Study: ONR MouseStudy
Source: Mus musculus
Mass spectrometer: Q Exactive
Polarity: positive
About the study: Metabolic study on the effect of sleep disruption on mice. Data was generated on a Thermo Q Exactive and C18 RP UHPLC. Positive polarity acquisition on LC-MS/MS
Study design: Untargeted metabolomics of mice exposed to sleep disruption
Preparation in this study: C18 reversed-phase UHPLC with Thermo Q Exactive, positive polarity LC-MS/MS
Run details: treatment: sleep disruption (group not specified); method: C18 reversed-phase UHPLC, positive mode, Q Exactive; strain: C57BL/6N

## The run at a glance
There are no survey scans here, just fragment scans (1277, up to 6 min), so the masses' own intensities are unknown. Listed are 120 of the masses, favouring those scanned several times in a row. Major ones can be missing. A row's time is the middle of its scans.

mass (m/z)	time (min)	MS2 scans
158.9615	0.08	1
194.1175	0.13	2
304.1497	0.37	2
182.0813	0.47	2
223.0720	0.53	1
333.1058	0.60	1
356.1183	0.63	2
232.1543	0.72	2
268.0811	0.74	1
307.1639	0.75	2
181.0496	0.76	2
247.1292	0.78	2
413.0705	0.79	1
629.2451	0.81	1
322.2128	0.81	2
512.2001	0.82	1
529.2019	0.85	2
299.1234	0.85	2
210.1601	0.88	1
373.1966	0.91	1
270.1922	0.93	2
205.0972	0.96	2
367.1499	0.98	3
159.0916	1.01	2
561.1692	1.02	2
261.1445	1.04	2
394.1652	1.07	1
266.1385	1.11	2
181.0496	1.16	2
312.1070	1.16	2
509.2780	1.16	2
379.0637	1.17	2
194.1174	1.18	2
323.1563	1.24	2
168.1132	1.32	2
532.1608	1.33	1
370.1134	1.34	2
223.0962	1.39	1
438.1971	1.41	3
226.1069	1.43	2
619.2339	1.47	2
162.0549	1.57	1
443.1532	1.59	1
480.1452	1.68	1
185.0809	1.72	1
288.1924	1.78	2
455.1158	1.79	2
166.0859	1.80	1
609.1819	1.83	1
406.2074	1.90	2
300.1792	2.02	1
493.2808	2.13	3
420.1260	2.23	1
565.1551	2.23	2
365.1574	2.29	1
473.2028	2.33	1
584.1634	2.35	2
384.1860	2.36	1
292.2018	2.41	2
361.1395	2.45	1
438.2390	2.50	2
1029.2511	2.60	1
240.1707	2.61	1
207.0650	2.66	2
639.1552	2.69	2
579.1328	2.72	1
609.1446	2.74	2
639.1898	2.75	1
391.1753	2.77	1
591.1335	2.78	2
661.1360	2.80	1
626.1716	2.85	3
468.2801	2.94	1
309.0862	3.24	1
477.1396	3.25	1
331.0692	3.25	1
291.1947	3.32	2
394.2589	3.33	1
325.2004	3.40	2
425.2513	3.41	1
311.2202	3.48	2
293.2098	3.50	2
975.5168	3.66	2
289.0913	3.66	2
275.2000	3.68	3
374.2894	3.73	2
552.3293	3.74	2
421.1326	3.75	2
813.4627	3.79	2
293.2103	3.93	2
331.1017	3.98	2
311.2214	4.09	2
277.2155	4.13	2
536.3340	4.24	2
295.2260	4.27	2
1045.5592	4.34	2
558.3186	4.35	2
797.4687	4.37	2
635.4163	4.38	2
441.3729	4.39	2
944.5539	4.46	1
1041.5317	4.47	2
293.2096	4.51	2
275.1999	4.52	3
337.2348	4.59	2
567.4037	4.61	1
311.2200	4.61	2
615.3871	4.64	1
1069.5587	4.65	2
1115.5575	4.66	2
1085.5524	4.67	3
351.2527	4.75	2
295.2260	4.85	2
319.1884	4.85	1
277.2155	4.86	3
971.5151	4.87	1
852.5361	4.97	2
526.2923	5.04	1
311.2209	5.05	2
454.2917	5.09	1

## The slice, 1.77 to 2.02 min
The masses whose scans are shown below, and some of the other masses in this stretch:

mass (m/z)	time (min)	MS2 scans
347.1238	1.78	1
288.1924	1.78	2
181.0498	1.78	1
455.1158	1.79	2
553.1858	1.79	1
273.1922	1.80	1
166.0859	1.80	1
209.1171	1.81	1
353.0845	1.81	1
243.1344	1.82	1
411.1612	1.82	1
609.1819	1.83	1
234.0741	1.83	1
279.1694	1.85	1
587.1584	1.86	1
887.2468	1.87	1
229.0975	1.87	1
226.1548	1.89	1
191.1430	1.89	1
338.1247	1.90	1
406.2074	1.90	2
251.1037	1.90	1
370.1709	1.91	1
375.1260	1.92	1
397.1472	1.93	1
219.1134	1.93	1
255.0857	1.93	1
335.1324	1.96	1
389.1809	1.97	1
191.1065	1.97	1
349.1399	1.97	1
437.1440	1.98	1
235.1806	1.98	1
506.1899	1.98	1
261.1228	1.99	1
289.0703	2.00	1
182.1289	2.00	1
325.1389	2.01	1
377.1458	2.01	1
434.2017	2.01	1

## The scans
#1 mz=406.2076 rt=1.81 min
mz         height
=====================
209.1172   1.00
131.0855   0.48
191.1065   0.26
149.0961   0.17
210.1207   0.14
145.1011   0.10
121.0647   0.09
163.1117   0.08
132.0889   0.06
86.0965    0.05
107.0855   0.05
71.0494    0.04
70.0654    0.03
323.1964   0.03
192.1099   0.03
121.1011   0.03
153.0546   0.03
Likely formula C18H28O9 ([M+NH4]+, ion C18H32NO9+). Estimated probability 0.98. Class: Fatty Acyls.
Peak formulas, by exact mass:
71.0494 C4H7O+
107.0855 C8H11+
121.0647 C8H9O+
131.0855 C10H11+
145.1011 C11H13+
149.0961 C10H13O+
163.1117 C11H15O+
191.1065 C12H15O2+
209.1172 C12H17O3+
Possible structures for C18H28O9 [M+NH4]+ (probability):
CC=CC(CC1C(=O)CCC1CC(=O)O)OC1OC(CO)C(O)C(O)C1O, p=14%
beta-Glucopyranosyl-11-hydroxyjasmonic acid, CC(C=CCC1C(=O)CCC1CC(=O)O)OC1OC(CO)C(O)C(O)C1O, p=14%
O=C(O)CC1CCC(=O)C1CCC=CCOC1OC(CO)C(O)C(O)C1O, p=9%
O=C(O)CC1CCC(=O)C1CC=CCCOC1C(CO)OC(O)C(O)C1O, p=5%
none of these, p=58%

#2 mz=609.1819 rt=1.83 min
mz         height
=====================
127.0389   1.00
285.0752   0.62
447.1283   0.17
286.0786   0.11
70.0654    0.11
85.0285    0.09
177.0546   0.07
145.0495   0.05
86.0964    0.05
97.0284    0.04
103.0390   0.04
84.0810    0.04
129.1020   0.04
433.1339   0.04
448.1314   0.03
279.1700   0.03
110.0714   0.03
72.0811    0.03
Precursor loses C6H10O5 to 447.1283, C12H20O10 to 285.0752. Small ions: 86.0964 C5H12N+, 85.0285 C4H5O2+, 70.0654 C4H8N+. No confident formula. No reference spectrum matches.

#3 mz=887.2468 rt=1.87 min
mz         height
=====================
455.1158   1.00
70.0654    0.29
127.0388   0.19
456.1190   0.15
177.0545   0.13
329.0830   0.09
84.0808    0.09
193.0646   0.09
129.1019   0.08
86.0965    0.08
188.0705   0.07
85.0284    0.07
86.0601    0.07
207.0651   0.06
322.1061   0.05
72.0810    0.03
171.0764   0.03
Small ions: 86.0965 C5H12N+, 86.0601 C4H8NO+, 85.0284 C4H5O2+, 84.0808 C5H10N+, 70.0654 C4H8N+. Possible markers: 70.0654 (proline immonium). No confident formula. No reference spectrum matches.

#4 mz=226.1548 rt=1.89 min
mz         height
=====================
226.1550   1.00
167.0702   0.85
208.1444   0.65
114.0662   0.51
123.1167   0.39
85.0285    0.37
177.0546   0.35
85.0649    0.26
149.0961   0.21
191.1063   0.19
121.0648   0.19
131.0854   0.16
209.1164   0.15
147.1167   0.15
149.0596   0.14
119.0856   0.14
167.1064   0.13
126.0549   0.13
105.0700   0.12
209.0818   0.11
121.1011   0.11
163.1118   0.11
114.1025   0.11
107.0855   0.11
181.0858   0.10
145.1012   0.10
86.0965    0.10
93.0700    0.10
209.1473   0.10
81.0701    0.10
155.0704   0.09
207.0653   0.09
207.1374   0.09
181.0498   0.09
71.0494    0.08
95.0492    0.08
Tentative composition C11H20N3O2+. The call may need more than this one scan. Estimated probability 0.62.
Peak formulas, by exact mass:
71.0494 C4H7O+
81.0701 C6H9+
85.0285 C4H5O2+
85.0649 C5H9O+
86.0965 C5H12N+
93.0700 C7H9+
95.0492 C6H7O+
105.0700 C8H9+
107.0855 C8H11+
114.0662 C4H8N3O+
114.1025 C5H12N3+
119.0856 C9H11+
121.0648 C8H9O+
121.1011 C9H13+
123.1167 C9H15+
126.0549 C6H8NO2+
131.0854 C10H11+
149.0961 C10H13O+ (loss of CH7N3O)
167.1064 C10H15O2+ (loss of CH5N3)
207.1374 C11H17N3O+•
208.1444 C11H18N3O+ (loss of H2O)
226.1550 precursor

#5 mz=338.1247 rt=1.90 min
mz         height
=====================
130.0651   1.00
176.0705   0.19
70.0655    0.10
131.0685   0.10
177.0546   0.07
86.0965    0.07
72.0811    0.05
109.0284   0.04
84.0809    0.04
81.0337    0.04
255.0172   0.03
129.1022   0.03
Tentatively 1-DL-(Indole-3-acetyl)-myo-inositol, O=C(Cc1c[nH]c2ccccc12)OC1C(O)C(O)C(O)C(O)C1O or a related isomer (C16H19NO7, [M+H]+). Estimated probability 0.50.
Peak formulas, by exact mass:
70.0655 C4H8N+
72.0811 C4H10N+
81.0337 C5H5O+
84.0809 C5H10N+
86.0965 C5H12N+
109.0284 C6H5O2+
130.0651 C9H8N+
176.0705 C10H10NO2+
177.0546 C10H9O3+
Possible structures for C16H19NO7 [M+H]+ (probability):
1-DL-(Indole-3-acetyl)-myo-inositol, O=C(Cc1c[nH]c2ccccc12)OC1C(O)C(O)C(O)C(O)C1O, p=26%
Iaa-glucose, O=C(Cc1c[nH]c2ccccc12)OC1OC(CO)C(O)C(O)C1O, p=15%
none of these, p=59%

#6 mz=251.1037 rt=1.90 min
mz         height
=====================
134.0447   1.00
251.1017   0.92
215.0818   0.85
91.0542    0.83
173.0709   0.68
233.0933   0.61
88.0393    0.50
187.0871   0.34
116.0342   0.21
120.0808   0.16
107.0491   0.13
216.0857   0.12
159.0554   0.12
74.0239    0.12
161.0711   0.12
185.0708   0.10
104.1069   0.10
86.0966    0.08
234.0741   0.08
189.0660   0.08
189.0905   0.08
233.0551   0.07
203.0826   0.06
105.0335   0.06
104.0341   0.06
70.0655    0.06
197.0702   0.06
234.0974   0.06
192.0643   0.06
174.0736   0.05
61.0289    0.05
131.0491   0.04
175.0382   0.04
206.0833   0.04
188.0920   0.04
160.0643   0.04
Likely formula C12H14N2O4 ([M+H]+, ion C12H15N2O4+). Estimated probability 0.73.
Peak formulas, by exact mass:
61.0289 C2H5O2+
70.0655 C4H8N+
74.0239 C2H4NO2+
88.0393 C3H6NO2+
91.0542 C7H7+
104.0341 C3H6NO3+
105.0335 C7H5O+
107.0491 C7H7O+
116.0342 C4H6NO3+
120.0808 C8H10N+
131.0491 C9H7O+
134.0447 C4H8NO4+
159.0554 C9H7N2O+ (loss of C3H8O3)
161.0711 C9H9N2O+ (loss of C3H6O3)
173.0709 C10H9N2O+ (loss of C2H6O3)
175.0382 C10H7O3+ (loss of C2H8N2O)
185.0708 C11H9N2O+
187.0871 C11H11N2O+ (loss of CH2O2 + H2O)
189.0660 C10H9N2O2+ (loss of C2H6O2)
192.0643 C10H10NO3+ (loss of C2H5NO)
197.0702 C12H9N2O+ (loss of 3 H2O)
203.0826 C11H11N2O2+ (loss of CH4O2)
215.0818 C12H11N2O2+ (loss of 2 H2O)
233.0933 C12H13N2O3+ (loss of H2O)
251.1017 precursor

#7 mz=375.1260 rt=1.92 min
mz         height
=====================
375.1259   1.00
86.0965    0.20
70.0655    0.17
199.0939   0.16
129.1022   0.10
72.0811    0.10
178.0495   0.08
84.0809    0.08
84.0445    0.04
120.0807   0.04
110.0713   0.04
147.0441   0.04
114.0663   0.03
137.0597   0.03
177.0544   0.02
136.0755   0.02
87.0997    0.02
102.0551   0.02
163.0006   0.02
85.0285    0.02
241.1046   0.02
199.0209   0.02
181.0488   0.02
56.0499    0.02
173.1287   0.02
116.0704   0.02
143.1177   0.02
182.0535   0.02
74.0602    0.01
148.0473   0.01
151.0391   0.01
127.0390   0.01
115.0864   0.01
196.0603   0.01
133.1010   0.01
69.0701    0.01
Precursor loses C6H8O6 to 199.0939. Small ions: 133.1010 C10H13+, 120.0807 C8H10N+, 116.0704 C5H10NO2+, 115.0864 C5H11N2O+, 102.0551 C4H8NO2+, 86.0965 C5H12N+, 85.0285 C4H5O2+, 84.0809 C5H10N+, 84.0445 C4H6NO+, 74.0602 C3H8NO+, 72.0811 C4H10N+, 70.0655 C4H8N+, 69.0701 C5H9+, 56.0499 C3H6N+. Possible markers: 120.0807 (phenylalanine immonium), 86.0965 (leucine or isoleucine immonium), 84.0809 (lysine or pipecolate immonium). No confident formula. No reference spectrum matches.

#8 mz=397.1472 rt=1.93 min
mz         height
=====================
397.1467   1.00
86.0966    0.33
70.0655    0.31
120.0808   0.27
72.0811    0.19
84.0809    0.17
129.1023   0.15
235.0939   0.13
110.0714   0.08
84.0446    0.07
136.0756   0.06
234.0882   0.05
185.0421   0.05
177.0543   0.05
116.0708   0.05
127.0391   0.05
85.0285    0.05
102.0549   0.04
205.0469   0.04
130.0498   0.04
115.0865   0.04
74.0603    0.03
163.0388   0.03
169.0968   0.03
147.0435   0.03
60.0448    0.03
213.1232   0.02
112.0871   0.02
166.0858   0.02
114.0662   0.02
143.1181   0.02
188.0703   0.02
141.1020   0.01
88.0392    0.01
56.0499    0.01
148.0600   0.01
Precursor loses C6H10O5 to 235.0939. Small ions: 130.0498 C5H8NO3+, 120.0808 C8H10N+, 116.0708 C5H10NO2+, 115.0865 C5H11N2O+, 102.0549 C4H8NO2+, 86.0966 C5H12N+, 85.0285 C4H5O2+, 84.0809 C5H10N+, 84.0446 C4H6NO+, 74.0603 C3H8NO+, 72.0811 C4H10N+, 70.0655 C4H8N+, 60.0448 C2H6NO+. Possible markers: 120.0808 (phenylalanine immonium), 86.0966 (leucine or isoleucine immonium), 84.0809 (lysine or pipecolate immonium). Tentative formulas, best first: C15H21N6O7+ 0.13. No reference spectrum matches.

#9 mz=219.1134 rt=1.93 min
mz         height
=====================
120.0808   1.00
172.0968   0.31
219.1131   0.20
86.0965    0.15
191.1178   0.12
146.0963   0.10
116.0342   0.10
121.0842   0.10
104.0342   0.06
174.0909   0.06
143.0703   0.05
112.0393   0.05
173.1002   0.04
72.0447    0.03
Tentative composition C12H15N2O2+. Estimated probability 0.54.
Peak formulas, by exact mass:
112.0393 C5H6NO2+
120.0808 C8H10N+ (loss of C4H5NO2)
146.0963 C10H12N+ (loss of C2H3NO2)
174.0909 C11H12NO+ (loss of CH3NO)
191.1178 C11H15N2O+ (loss of CO)
219.1131 precursor
Possible structures for C12H14N2O2 [M+H]+ (probability):
Cyclo(L-Phe-Ala), CC1NC(=O)C(Cc2ccccc2)NC1=O, p=29%
none of these, p=71%

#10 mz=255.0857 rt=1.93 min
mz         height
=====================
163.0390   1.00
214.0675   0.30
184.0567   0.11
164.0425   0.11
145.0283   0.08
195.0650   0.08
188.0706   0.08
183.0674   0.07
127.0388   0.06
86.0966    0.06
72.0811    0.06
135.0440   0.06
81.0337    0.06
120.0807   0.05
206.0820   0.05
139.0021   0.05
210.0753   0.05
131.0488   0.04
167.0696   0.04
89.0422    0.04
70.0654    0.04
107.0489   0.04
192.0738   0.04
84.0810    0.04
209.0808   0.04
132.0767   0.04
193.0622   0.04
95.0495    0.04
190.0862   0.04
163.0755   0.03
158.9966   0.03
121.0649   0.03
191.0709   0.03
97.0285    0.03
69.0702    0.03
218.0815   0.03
Likely formula C12H14O6 ([M+H]+, ion C12H15O6+). Estimated probability 0.77.
Peak formulas, by exact mass:
81.0337 C5H5O+
107.0489 C7H7O+
127.0388 C6H7O3+
131.0488 C9H7O+
135.0440 C8H7O2+
145.0283 C9H5O2+
163.0390 C9H7O3+ (loss of C3H8O3)
167.0696 C9H11O3+ (loss of C3H4O3)
195.0650 C10H11O4+ (loss of C2H4O2)
Possible structures for C12H14O6 [M+H]+ (probability):
O=C(C=Cc1ccc(O)c(O)c1)OCC(O)CO, p=20%
1,3-dihydroxypropyl 3-(3,4-dihydroxyphenyl)prop-2-enoate, O=C(C=Cc1ccc(O)c(O)c1)OC(O)CCO, p=6%
O=C(C=Cc1ccc(O)c(O)c1)OC(CO)CO, p=4%
none of these, p=70%

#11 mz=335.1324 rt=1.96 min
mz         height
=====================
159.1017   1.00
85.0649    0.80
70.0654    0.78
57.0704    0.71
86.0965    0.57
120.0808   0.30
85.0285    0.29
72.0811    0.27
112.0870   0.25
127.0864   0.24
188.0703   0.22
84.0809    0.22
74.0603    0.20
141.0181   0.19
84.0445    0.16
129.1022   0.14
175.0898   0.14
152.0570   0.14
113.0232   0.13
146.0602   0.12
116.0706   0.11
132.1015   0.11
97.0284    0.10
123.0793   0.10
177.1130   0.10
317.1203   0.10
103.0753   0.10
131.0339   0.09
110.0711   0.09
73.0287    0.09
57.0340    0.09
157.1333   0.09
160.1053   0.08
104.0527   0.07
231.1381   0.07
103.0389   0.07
Precursor loses C6H8O6 to 159.1017. Small ions: 120.0808 C8H10N+, 116.0706 C5H10NO2+, 113.0232 C5H5O3+, 103.0389 C4H7O3+, 86.0965 C5H12N+, 85.0285 C4H5O2+, 84.0809 C5H10N+, 84.0445 C4H6NO+, 74.0603 C3H8NO+, 73.0287 C3H5O2+, 72.0811 C4H10N+, 70.0654 C4H8N+, 57.0704 C4H9+, 57.0340 C3H5O+. Possible markers: 120.0808 (phenylalanine immonium), 86.0965 (leucine or isoleucine immonium), 84.0809 (lysine or pipecolate immonium). No confident formula. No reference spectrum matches.

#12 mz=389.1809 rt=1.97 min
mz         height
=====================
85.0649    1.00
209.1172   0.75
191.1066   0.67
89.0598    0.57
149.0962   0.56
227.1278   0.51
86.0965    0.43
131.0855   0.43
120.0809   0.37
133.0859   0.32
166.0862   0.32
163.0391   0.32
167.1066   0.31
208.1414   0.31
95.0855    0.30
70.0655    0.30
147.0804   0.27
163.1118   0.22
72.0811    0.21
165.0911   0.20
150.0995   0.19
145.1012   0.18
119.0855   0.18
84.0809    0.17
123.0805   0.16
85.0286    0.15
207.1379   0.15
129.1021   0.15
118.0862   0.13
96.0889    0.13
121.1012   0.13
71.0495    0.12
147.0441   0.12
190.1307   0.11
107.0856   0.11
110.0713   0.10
Precursor loses C6H10O5 to 227.1278, C6H12O6 to 209.1172. Small ions: 145.1012 C11H13+, 131.0855 C10H11+, 121.1012 C9H13+, 120.0809 C8H10N+, 119.0855 C9H11+, 118.0862 C5H12NO2+, 107.0856 C8H11+, 95.0855 C7H11+, 89.0598 C4H9O2+, 86.0965 C5H12N+, 85.0286 C4H5O2+, 84.0809 C5H10N+, 72.0811 C4H10N+, 71.0495 C4H7O+, 70.0655 C4H8N+. Possible markers: 120.0809 (phenylalanine immonium), 89.0598 (polyethylene glycol unit), 86.0965 (leucine or isoleucine immonium). Tentative formulas, best first: C19H25N4O5+ 0.12. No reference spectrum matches.

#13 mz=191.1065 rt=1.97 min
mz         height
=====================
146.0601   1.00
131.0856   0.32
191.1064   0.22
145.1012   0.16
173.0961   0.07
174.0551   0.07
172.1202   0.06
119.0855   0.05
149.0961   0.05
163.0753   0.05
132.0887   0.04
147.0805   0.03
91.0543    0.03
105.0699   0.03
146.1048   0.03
The ion is C12H15O2+. Much of the strong signal is not assigned to this ion.

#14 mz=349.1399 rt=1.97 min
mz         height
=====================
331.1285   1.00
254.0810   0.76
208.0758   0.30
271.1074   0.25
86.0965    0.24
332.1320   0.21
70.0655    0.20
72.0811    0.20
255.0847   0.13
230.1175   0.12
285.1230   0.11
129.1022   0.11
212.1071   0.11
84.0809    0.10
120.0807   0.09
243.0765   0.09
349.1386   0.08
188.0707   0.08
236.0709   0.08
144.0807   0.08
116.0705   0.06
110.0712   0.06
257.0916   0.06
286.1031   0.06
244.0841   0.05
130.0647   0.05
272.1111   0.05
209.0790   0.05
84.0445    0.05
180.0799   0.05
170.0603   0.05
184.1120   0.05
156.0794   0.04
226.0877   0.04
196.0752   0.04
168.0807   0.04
Precursor loses H2O to 331.1285, CH2O2 + H2O to 285.1230. Tentative formulas, best first: C17H21N2O6+ 0.69. Top candidate: [M+H]+ of C17H20N2O6. Assuming C17H21N2O6+: fragment formulas: 331.1285 C17H19N2O5+, 285.1230 C16H17N2O3+, 271.1074 C15H15N2O3+, 257.0916 C14H13N2O3+, 254.0810 C15H12NO3+, 243.0765 C13H11N2O3+, 236.0709 C15H10NO2+, 230.1175 C14H16NO2+, 226.0877 C14H12NO2+, 212.1071 C14H14NO+, 208.0758 C14H10NO+, 188.0707 C11H10NO2+, 184.1120 C13H14N+, 180.0799 C13H10N+, 170.0603 C11H8NO+, 144.0807 C10H10N+, 130.0647 C9H8N+, 129.1022 C6H13N2O+, 120.0807 C8H10N+, 116.0705 C5H10NO2+, 86.0965 C5H12N+, 84.0809 C5H10N+, 84.0445 C4H6NO+, 72.0811 C4H10N+, 70.0655 C4H8N+. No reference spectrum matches.

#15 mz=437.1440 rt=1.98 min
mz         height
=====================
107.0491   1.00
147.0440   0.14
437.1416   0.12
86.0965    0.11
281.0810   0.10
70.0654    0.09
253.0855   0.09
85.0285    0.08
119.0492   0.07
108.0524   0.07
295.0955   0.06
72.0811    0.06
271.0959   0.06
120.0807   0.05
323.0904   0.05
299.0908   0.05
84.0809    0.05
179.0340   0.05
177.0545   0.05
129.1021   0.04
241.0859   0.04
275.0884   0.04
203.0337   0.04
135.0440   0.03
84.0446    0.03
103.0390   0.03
Small ions: 120.0807 C8H10N+, 86.0965 C5H12N+, 85.0285 C4H5O2+, 84.0809 C5H10N+, 72.0811 C4H10N+, 70.0654 C4H8N+. No confident formula. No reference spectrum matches.

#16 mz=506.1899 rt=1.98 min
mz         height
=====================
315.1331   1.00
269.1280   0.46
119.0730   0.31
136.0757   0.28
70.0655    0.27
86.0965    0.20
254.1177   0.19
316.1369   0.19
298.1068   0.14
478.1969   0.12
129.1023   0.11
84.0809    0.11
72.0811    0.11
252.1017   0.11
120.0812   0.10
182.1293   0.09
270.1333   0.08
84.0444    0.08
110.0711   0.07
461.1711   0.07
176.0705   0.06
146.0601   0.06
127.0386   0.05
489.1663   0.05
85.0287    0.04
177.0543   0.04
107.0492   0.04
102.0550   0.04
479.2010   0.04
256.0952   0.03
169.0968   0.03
Tentative composition C27H28N3O7+. Estimated probability 0.76.
Peak formulas, by exact mass:
70.0655 C4H8N+
72.0811 C4H10N+
84.0444 C4H6NO+
84.0809 C5H10N+
85.0287 C4H5O2+
86.0965 C5H12N+
107.0492 C7H7O+
110.0711 C5H8N3+
119.0730 C8H9N+•
120.0812 C8H10N+
127.0386 C6H7O3+
129.1023 C6H13N2O+
136.0757 C8H10NO+
146.0601 C9H8NO+
176.0705 C10H10NO2+
177.0543 C10H9O3+
182.1293 C9H16N3O+
252.1017 C16H14NO2+
254.1177 C16H16NO2+
269.1280 C16H17N2O2+
298.1068 C17H16NO4+
315.1331 C17H19N2O4+
461.1711 C26H25N2O6+ (loss of CH3NO)
478.1969 C26H28N3O6+ (loss of CO)
489.1663 C27H25N2O7+ (loss of NH3)
Possible structures for C27H27N3O7 [M+H]+ (probability):
NC1Cc2ccc(O)c(c2)Oc2ccc(cc2)CC(C(=O)O)NC(=O)C(Cc2ccc(O)cc2)NC1=O (in silico), p=12%
none of these, p=88%

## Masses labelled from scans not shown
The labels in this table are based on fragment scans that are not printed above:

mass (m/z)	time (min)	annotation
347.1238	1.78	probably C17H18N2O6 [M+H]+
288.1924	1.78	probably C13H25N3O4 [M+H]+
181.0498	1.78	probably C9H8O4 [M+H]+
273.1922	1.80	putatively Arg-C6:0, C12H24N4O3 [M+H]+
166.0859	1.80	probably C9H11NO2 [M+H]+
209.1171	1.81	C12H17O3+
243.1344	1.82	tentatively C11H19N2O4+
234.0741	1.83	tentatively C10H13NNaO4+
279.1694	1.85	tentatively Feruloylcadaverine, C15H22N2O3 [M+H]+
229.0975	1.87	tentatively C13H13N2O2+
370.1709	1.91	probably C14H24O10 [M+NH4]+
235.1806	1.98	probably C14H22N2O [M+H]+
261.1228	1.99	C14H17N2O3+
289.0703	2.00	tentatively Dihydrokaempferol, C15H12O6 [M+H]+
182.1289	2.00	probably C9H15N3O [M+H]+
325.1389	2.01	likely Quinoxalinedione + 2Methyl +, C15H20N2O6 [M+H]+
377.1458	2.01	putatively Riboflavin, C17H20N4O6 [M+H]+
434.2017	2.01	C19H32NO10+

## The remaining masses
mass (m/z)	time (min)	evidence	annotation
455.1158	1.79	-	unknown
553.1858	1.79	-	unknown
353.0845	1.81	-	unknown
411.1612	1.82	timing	probably [M+Na]+ of the molecule that gives 406.2074 (C18H28O9)
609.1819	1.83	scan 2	unknown
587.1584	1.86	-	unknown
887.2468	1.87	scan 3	unknown
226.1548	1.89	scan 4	tentatively C11H20N3O2+
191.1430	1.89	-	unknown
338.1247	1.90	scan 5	tentatively 1-DL-(Indole-3-acetyl)-myo-inositol or an isomer, C16H19NO7 [M+H]+
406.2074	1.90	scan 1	probably C18H28O9 [M+NH4]+
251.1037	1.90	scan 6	probably C12H14N2O4 [M+H]+
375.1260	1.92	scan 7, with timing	probably [M+Na]+ of the molecule that gives 370.1709 (C14H24O10)
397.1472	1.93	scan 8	unknown
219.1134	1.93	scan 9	tentatively C12H15N2O2+
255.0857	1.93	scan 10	probably C12H14O6 [M+H]+
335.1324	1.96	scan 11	unknown
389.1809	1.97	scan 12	unknown
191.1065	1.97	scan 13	probably C12H15O2+ (the spectrum may be mixed)
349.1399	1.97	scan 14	unknown
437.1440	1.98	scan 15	unknown
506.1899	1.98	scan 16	tentatively C27H28N3O7+

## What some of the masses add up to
- At 1.90 min, 2 masses probably come from one molecule, C18H28O9: 406.2074 [M+NH4]+ and 411.1612 [M+Na]+.
- At 1.91 min, 2 masses probably come from one molecule, C14H24O10: 370.1709 [M+NH4]+ and 375.1260 [M+Na]+.